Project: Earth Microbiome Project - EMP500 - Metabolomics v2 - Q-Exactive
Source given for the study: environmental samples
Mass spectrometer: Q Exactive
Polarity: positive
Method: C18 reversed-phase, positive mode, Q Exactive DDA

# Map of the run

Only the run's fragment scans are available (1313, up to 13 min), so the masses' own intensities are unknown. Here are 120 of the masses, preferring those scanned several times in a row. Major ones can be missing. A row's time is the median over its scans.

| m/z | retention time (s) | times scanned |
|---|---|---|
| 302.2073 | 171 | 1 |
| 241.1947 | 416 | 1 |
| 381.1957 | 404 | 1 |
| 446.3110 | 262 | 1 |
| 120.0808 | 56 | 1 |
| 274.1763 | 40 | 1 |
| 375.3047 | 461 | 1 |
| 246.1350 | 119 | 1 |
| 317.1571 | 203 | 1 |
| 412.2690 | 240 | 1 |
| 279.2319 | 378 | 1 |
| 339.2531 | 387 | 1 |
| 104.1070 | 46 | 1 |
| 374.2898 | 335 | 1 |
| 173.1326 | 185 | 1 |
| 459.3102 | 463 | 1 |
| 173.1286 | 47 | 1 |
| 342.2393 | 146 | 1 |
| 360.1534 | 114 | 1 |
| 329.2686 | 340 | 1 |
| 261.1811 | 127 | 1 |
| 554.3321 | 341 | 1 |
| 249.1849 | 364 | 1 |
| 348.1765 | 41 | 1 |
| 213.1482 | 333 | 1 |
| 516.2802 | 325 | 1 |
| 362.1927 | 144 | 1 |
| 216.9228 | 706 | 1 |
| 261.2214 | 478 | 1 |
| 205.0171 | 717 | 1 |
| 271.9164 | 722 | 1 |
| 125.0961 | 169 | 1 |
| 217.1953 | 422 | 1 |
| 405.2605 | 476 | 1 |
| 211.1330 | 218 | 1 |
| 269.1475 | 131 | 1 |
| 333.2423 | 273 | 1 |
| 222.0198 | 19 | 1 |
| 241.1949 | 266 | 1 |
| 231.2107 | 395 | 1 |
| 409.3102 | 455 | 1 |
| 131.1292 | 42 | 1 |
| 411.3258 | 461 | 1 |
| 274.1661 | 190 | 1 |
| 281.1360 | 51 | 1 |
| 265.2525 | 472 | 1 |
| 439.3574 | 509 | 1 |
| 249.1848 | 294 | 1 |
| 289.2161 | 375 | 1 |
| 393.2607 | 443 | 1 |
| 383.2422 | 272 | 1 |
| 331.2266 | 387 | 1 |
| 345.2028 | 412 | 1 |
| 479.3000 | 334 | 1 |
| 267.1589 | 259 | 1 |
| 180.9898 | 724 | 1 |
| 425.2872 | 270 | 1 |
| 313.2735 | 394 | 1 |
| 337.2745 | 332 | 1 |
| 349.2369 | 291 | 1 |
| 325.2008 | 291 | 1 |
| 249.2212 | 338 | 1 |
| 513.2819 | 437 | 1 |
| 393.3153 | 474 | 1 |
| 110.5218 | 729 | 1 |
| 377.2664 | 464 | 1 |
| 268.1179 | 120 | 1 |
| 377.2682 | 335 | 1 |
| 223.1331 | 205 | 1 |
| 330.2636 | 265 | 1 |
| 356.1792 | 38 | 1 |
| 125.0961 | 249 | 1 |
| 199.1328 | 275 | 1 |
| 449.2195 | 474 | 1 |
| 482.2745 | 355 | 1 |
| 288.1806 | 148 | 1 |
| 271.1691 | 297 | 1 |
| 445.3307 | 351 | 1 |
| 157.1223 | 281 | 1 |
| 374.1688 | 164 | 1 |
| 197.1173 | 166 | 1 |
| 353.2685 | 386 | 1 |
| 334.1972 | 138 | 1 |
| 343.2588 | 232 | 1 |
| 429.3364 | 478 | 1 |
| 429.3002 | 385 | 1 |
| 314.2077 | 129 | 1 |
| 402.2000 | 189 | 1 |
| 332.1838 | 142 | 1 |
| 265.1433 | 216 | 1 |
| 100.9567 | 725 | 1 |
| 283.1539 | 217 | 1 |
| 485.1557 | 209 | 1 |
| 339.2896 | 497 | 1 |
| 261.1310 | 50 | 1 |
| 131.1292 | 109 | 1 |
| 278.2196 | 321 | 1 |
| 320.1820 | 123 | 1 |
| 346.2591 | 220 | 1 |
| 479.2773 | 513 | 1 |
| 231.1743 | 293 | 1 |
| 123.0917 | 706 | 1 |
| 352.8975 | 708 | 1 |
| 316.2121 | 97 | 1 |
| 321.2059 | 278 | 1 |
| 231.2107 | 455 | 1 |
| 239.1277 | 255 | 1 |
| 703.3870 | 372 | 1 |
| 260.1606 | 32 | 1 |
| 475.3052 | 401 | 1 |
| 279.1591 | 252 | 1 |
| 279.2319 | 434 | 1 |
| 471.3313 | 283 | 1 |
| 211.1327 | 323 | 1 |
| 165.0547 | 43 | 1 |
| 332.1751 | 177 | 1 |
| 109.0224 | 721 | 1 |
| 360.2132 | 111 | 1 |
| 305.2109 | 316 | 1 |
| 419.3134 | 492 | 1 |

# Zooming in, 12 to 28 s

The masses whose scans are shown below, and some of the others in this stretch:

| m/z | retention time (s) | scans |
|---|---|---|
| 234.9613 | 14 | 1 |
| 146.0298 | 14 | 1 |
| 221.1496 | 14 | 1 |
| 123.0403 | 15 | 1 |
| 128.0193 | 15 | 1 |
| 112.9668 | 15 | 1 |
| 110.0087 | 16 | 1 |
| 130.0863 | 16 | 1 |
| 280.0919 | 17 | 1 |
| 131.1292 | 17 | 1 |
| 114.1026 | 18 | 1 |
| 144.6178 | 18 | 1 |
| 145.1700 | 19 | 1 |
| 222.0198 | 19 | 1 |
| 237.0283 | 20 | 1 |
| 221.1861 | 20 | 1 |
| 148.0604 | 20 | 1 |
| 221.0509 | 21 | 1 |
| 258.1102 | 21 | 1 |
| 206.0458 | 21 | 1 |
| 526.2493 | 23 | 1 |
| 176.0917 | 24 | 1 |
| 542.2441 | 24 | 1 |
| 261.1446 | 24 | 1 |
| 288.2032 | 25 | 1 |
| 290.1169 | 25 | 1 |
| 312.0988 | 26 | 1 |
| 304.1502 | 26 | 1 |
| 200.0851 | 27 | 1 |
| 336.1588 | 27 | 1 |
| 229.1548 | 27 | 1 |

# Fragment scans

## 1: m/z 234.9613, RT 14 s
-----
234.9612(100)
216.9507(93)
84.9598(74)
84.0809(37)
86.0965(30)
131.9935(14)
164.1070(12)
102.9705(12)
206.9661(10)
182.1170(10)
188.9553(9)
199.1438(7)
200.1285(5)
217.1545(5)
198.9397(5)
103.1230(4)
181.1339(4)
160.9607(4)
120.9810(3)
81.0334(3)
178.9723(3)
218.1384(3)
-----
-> Reads as inorganic or metal-containing ion. A better scan would help confirm this. (p = 0.78)

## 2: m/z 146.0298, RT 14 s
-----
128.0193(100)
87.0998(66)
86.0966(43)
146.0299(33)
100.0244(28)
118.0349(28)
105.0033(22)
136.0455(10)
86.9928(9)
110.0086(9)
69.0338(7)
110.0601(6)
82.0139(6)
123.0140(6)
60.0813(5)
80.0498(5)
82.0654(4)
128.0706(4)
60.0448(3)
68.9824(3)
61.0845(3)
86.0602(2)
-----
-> Likely magnesium adduct ion: MgC3H8NO4+. A better scan would help confirm this. (p = 0.94)

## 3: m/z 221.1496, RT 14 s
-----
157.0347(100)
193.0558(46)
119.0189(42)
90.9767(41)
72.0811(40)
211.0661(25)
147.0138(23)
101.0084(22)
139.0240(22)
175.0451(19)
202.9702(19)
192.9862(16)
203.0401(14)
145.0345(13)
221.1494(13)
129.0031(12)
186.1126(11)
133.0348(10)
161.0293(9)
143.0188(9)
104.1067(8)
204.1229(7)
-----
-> Tentative composition C9H21N2O4+. Another ion of the same compound would help confirm this.

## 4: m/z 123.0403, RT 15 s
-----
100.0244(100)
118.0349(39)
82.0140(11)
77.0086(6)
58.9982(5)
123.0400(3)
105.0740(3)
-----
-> Likely magnesium adduct ion: MgC4H7N2O+. (p = 0.89)

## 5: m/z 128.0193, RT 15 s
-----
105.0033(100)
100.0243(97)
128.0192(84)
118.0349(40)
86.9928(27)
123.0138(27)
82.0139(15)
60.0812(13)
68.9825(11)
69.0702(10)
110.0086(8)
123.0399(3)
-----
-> Likely magnesium adduct ion: MgC3H6NO3+. (p = 0.73)

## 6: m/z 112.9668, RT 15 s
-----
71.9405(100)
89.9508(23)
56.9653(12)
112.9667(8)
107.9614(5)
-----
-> Reads as inorganic or metal-containing ion. (p = 0.80)

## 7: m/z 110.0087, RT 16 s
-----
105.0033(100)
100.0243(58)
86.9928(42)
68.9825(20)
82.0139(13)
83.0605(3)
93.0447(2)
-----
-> Likely magnesium adduct ion: MgC3H4NO2+. (p = 0.97)

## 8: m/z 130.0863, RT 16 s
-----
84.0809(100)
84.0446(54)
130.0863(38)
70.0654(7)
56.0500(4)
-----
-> [M+H]+ of C6H11NO2; best candidate, uncertain: Pipecolic acid, O=C(O)C1CCCCN1. (p = 0.70).
Annotated peaks:
- 70.0654 C4H8N+ (loss of C2H4O2)
- 84.0446 C4H6NO+ (loss of C2H6O)
- 84.0809 C5H10N+ (loss of CH2O2)
- 130.0863 C6H12NO2+ (precursor)
Structure candidates for C6H11NO2 [M+H]+, most likely first:
- Pipecolic acid, O=C(O)C1CCCCN1 (0.70)
- something else (0.30)

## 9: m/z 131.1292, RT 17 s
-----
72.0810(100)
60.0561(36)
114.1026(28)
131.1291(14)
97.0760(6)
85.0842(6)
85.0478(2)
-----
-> C5H14N4, seen as [M+H]+; assigned to Agmatine, N=C(N)NCCCCN. (p = 0.95).
Annotated peaks:
- 72.0810 C4H10N+ (loss of CH5N3)
- 114.1026 C5H12N3+ (loss of NH3)
- 131.1291 C5H15N4+ (precursor)
Structure candidates for C5H14N4 [M+H]+, most likely first:
- Agmatine, N=C(N)NCCCCN (0.95)
- something else (0.05)

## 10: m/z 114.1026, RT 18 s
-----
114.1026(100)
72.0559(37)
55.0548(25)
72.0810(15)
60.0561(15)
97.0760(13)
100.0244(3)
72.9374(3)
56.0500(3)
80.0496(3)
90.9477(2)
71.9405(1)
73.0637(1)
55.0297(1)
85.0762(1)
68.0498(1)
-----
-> Appears at about the same time as scan 9, and together they fit one molecule, C5H14N4, as [M+H]+ there and [M+H-NH3]+ here. The ion is then C5H12N3+.
Annotated peaks:
- 55.0548 C4H7+ (loss of CH5N3)
- 56.0500 C3H6N+ (loss of C2H6N2)
- 72.0810 C4H10N+ (loss of CH2N2)
- 97.0760 C5H9N2+ (loss of NH3)
- 114.1026 C5H12N3+ (precursor)
Structure candidates for C5H11N3 [M+H]+, most likely first:
- 2-but-3-enylguanidine, C=CCCN=C(N)N (0.05)
- pyrrolidine-1-carboximidamide, N=C(N)N1CCCC1 (0.05)
- 4,5,6,7-tetrahydro-1H-1,3-diazepin-2-amine, NC1=NCCCCN1 (0.03)
- something else (0.87)

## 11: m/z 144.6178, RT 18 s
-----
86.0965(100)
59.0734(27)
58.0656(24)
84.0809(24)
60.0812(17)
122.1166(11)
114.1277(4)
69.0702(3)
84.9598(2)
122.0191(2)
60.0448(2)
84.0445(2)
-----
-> Not annotated.

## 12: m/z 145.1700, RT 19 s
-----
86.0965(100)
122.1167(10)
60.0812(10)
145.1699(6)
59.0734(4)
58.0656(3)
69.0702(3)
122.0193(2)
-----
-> Ion formula C8H21N2+; adduct and structure open. (p = 0.99). Class: Organonitrogen compounds.
Annotated peaks:
- 60.0812 C3H10N+ (loss of C5H11N)
- 86.0965 C5H12N+ (loss of C3H9N)
- 145.1699 C8H21N2+ (precursor)
Structure candidates for C8H21N2 [M]+, most likely first:
- C[N+](C)(C)CCCCCN (0.45)
- something else (0.55)

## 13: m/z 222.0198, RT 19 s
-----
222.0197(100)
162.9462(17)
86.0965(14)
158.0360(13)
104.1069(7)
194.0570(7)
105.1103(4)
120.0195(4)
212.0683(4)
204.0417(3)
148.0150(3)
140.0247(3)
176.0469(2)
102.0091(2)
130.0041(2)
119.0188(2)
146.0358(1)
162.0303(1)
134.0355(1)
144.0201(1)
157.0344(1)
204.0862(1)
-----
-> Tentative composition C5H13KNO4S+. A better scan would help confirm this.

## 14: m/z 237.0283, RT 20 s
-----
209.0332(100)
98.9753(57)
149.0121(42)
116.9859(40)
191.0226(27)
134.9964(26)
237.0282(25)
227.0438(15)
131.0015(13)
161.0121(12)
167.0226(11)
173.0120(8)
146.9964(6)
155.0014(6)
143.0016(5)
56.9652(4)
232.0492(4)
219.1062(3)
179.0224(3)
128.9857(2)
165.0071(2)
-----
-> Likely calcium adduct ion: CaC6H13O7+. (p = 0.93)

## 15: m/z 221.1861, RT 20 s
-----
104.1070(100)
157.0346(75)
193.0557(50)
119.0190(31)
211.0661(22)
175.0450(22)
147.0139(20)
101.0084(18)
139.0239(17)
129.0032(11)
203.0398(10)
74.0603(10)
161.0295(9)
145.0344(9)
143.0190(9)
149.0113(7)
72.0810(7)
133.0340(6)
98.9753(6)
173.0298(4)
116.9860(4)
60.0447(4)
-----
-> Low-mass fragments fit 104.1070 C5H14NO+, 74.0603 C3H8NO+, 72.0810 C4H10N+. Often a marker: 104.1070 (choline); isomers are possible.

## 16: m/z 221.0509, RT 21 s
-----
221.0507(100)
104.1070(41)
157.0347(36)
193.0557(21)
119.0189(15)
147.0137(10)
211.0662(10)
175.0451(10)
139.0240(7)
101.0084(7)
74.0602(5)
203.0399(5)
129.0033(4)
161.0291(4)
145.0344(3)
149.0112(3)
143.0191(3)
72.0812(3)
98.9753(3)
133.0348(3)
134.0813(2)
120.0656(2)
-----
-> Precursor loses H2O to 203.0399, CO to 193.0557, CH2O2 to 175.0451, CH2O2 + H2O to 157.0347.

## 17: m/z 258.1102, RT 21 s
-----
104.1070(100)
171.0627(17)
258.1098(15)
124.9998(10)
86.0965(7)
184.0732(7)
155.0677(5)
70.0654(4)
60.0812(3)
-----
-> [M]+ of Glycero-3-phosphocholine (C8H21NO6P); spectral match. C[N+](C)(C)CCOP(=O)(O)OCC(O)CO A positional isomer or stereoisomer could give the same spectrum.
Annotated peaks:
- 60.0812 C3H10N+
- 86.0965 C5H12N+
- 104.1070 C5H14NO+
- 124.9998 C2H6O4P+
- 184.0732 C5H15NO4P+ (loss of C3H6O2)
- 258.1098 C8H21NO6P+ (precursor)

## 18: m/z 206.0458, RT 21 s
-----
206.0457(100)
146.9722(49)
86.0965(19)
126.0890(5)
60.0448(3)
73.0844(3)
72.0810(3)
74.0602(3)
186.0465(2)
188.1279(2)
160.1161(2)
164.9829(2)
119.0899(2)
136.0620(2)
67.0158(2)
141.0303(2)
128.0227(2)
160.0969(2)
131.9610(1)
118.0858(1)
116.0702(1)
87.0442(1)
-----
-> [M+Na]+ of C5H13NO4S, probably choline sulfate, C[N+](C)(C)CCOS(=O)(=O)[O-]. (p = 0.76).
Annotated peaks:
- 60.0448 C2H6NO+
- 72.0810 C4H10N+
- 74.0602 C3H8NO+
- 86.0965 C5H12N+
- 126.0890 C5H13NNaO+ (loss of SO3)
- 146.9722 C2H4NaO4S+ (loss of C3H9N)
- 206.0457 C5H13NNaO4S+ (precursor)
Structure candidates for C5H13NO4S [M+Na]+, most likely first:
- choline sulfate, C[N+](C)(C)CCOS(=O)(=O)[O-] (0.76)
- something else (0.24)

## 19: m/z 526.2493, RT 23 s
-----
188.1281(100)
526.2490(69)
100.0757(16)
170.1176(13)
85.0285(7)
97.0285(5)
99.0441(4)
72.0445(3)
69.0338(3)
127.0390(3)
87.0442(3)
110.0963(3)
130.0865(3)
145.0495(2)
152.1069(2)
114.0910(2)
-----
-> Tentative composition C22H40NO13+. (p = 0.67).
Annotated peaks:
- 85.0285 C4H5O2+
- 97.0285 C5H5O2+
- 100.0757 C5H10NO+
- 170.1176 C9H16NO2+
- 188.1281 C9H18NO3+
- 526.2490 C22H40NO13+ (precursor)

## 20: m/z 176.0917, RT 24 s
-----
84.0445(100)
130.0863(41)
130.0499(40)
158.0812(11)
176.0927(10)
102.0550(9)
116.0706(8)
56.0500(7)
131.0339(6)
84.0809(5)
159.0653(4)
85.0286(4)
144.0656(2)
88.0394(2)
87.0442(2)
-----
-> [M+H]+ of C7H13NO4, probably Poly(gamma-ethyl L-glutamate), CCOC(=O)CCC(N)C(=O)O. (p = 0.76).
Annotated peaks:
- 56.0500 C3H6N+
- 84.0445 C4H6NO+ (loss of C3H8O3)
- 84.0809 C5H10N+ (loss of C2H4O4)
- 102.0550 C4H8NO2+ (loss of C3H6O2)
- 116.0706 C5H10NO2+ (loss of C2H4O2)
- 130.0499 C5H8NO3+ (loss of C2H6O)
- 130.0863 C6H12NO2+ (loss of CH2O2)
- 131.0339 C5H7O4+ (loss of C2H7N)
- 158.0812 C7H12NO3+ (loss of H2O)
- 159.0653 C7H11O4+ (loss of NH3)
- 176.0927 C7H14NO4+ (precursor)
Structure candidates for C7H13NO4 [M+H]+, most likely first:
- Poly(gamma-ethyl L-glutamate), CCOC(=O)CCC(N)C(=O)O (0.76)
- something else (0.24)

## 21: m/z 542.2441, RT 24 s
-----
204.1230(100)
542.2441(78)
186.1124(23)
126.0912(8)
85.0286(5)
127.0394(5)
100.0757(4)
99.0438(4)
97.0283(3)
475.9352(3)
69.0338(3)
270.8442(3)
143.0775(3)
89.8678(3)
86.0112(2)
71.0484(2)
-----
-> Formula only (level 4): ion C22H40NO14+; adduct uncertain.
Annotated peaks:
- 85.0286 C4H5O2+
- 127.0394 C6H7O3+
- 186.1124 C9H16NO3+
- 204.1230 C9H18NO4+
- 542.2441 C22H40NO14+ (precursor)

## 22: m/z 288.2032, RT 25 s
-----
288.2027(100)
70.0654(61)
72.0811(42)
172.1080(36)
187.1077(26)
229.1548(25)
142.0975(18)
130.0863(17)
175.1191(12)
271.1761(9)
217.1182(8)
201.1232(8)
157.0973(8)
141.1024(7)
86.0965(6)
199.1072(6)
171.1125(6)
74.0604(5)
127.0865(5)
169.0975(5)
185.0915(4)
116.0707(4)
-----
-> Likely formula C12H25N5O3 ([M+H]+, ion C12H26N5O3+). (p = 0.95).
Annotated peaks:
- 70.0654 C4H8N+
- 72.0811 C4H10N+
- 74.0604 C3H8NO+
- 86.0965 C5H12N+
- 116.0707 C5H10NO2+
- 127.0865 C6H11N2O+
- 130.0863 C6H12NO2+
- 141.1024 C7H13N2O+
- 142.0975 C6H12N3O+
- 157.0973 C7H13N2O2+
- 169.0975 C8H13N2O2+
- 171.1125 C8H15N2O2+
- 172.1080 C7H14N3O2+
- 175.1191 C6H15N4O2+
- 185.0915 C8H13N2O3+
- 187.1077 C8H15N2O3+
- 199.1072 C9H15N2O3+ (loss of C3H11N3)
- 201.1232 C9H17N2O3+ (loss of C3H9N3)
- 229.1548 C11H21N2O3+ (loss of CH5N3)
- 271.1761 C12H23N4O3+ (loss of NH3)
- 288.2027 C12H26N5O3+ (precursor)

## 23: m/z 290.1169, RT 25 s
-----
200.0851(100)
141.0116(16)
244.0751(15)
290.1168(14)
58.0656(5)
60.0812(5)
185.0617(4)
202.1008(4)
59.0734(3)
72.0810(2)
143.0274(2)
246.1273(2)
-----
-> Tentative composition C11H20N3O4S+. Another ion of the same compound would help confirm this. (p = 0.75).
Annotated peaks:
- 58.0656 C3H8N+
- 60.0812 C3H10N+
- 141.0116 C5H5N2OS+
- 200.0851 C8H14N3OS+ (loss of C3H6O3)
- 244.0751 C9H14N3O3S+ (loss of C2H6O)
- 290.1168 C11H20N3O4S+ (precursor)

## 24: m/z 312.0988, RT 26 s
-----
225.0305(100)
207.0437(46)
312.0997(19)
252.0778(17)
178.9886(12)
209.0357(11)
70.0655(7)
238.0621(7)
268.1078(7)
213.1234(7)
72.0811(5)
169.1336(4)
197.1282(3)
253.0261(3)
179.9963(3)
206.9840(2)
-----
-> Tentative composition C11H19N3NaO4S+. Another ion of the same compound would help confirm this. (p = 0.68).
Annotated peaks:
- 70.0655 C4H8N+
- 72.0811 C4H10N+
- 178.9886 C5H4N2NaO2S+
- 207.0437 C6H11N2O4S+
- 209.0357 C7H10N2NaO2S+
- 213.1234 C10H17N2O3+ (loss of CH2NNaOS)
- 225.0305 C7H10N2NaO3S+ (loss of C4H9NO)
- 238.0621 C8H13N3NaO2S+ (loss of C3H6O2)
- 252.0778 C9H15N3NaO2S+ (loss of C2H4O2)
- 312.0997 C11H19N3NaO4S+ (precursor)

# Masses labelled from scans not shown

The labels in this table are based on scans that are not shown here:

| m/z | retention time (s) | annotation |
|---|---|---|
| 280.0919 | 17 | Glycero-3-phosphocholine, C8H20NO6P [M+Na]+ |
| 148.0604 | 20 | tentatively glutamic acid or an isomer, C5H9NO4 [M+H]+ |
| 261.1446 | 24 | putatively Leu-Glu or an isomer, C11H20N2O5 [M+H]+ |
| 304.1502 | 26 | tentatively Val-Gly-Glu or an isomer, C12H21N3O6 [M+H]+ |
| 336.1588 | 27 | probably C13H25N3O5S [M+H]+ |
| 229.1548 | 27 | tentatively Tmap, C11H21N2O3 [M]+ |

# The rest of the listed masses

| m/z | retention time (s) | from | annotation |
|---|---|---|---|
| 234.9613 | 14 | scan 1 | probably an inorganic or metal-containing ion |
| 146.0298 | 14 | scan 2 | probably a magnesium adduct ion |
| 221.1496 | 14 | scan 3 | tentatively C9H21N2O4+ |
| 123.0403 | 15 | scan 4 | probably a magnesium adduct ion |
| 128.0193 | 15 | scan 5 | probably a magnesium adduct ion |
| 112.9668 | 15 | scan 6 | probably an inorganic or metal-containing ion |
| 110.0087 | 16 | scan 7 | probably a magnesium adduct ion |
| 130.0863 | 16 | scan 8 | tentatively Pipecolic acid, C6H11NO2 [M+H]+ |
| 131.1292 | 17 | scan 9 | Agmatine, C5H14N4 [M+H]+ |
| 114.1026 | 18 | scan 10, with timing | probably [M+H-NH3]+ of the molecule that gives 131.1292 (Agmatine) |
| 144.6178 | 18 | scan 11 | not assigned |
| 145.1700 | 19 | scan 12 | C8H21N2+ |
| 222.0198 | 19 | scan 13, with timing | probably [M+K]+ of the molecule that gives 206.0458 (likely choline sulfate) |
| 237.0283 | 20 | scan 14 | probably a calcium adduct ion |
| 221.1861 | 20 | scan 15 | not assigned |
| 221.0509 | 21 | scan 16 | not assigned |
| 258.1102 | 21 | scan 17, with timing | putatively Glycero-3-phosphocholine, C8H21NO6P [M]+, though it may just be [M+H]+ of the molecule that gives 280.0919 (Glycero-3-phosphocholine) |
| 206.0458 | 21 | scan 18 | likely choline sulfate, C5H13NO4S [M+Na]+ |
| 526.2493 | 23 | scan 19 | tentatively C22H40NO13+ |
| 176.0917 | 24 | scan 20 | likely Poly(gamma-ethyl L-glutamate), C7H13NO4 [M+H]+ |
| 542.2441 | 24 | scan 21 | C22H40NO14+ |
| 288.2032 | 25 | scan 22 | probably C12H25N5O3 [M+H]+ |
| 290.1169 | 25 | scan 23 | tentatively C11H20N3O4S+ |
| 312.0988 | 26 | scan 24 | tentatively C11H19N3NaO4S+ |
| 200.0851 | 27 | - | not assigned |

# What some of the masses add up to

- At 17 s, 2 masses probably come from one molecule, Agmatine (C5H14N4): 131.1292 [M+H]+ and 114.1026 [M+H-NH3]+.
- At 21 s, 2 masses probably come from one molecule, likely choline sulfate (C5H13NO4S): 206.0458 [M+Na]+ and 222.0198 [M+K]+.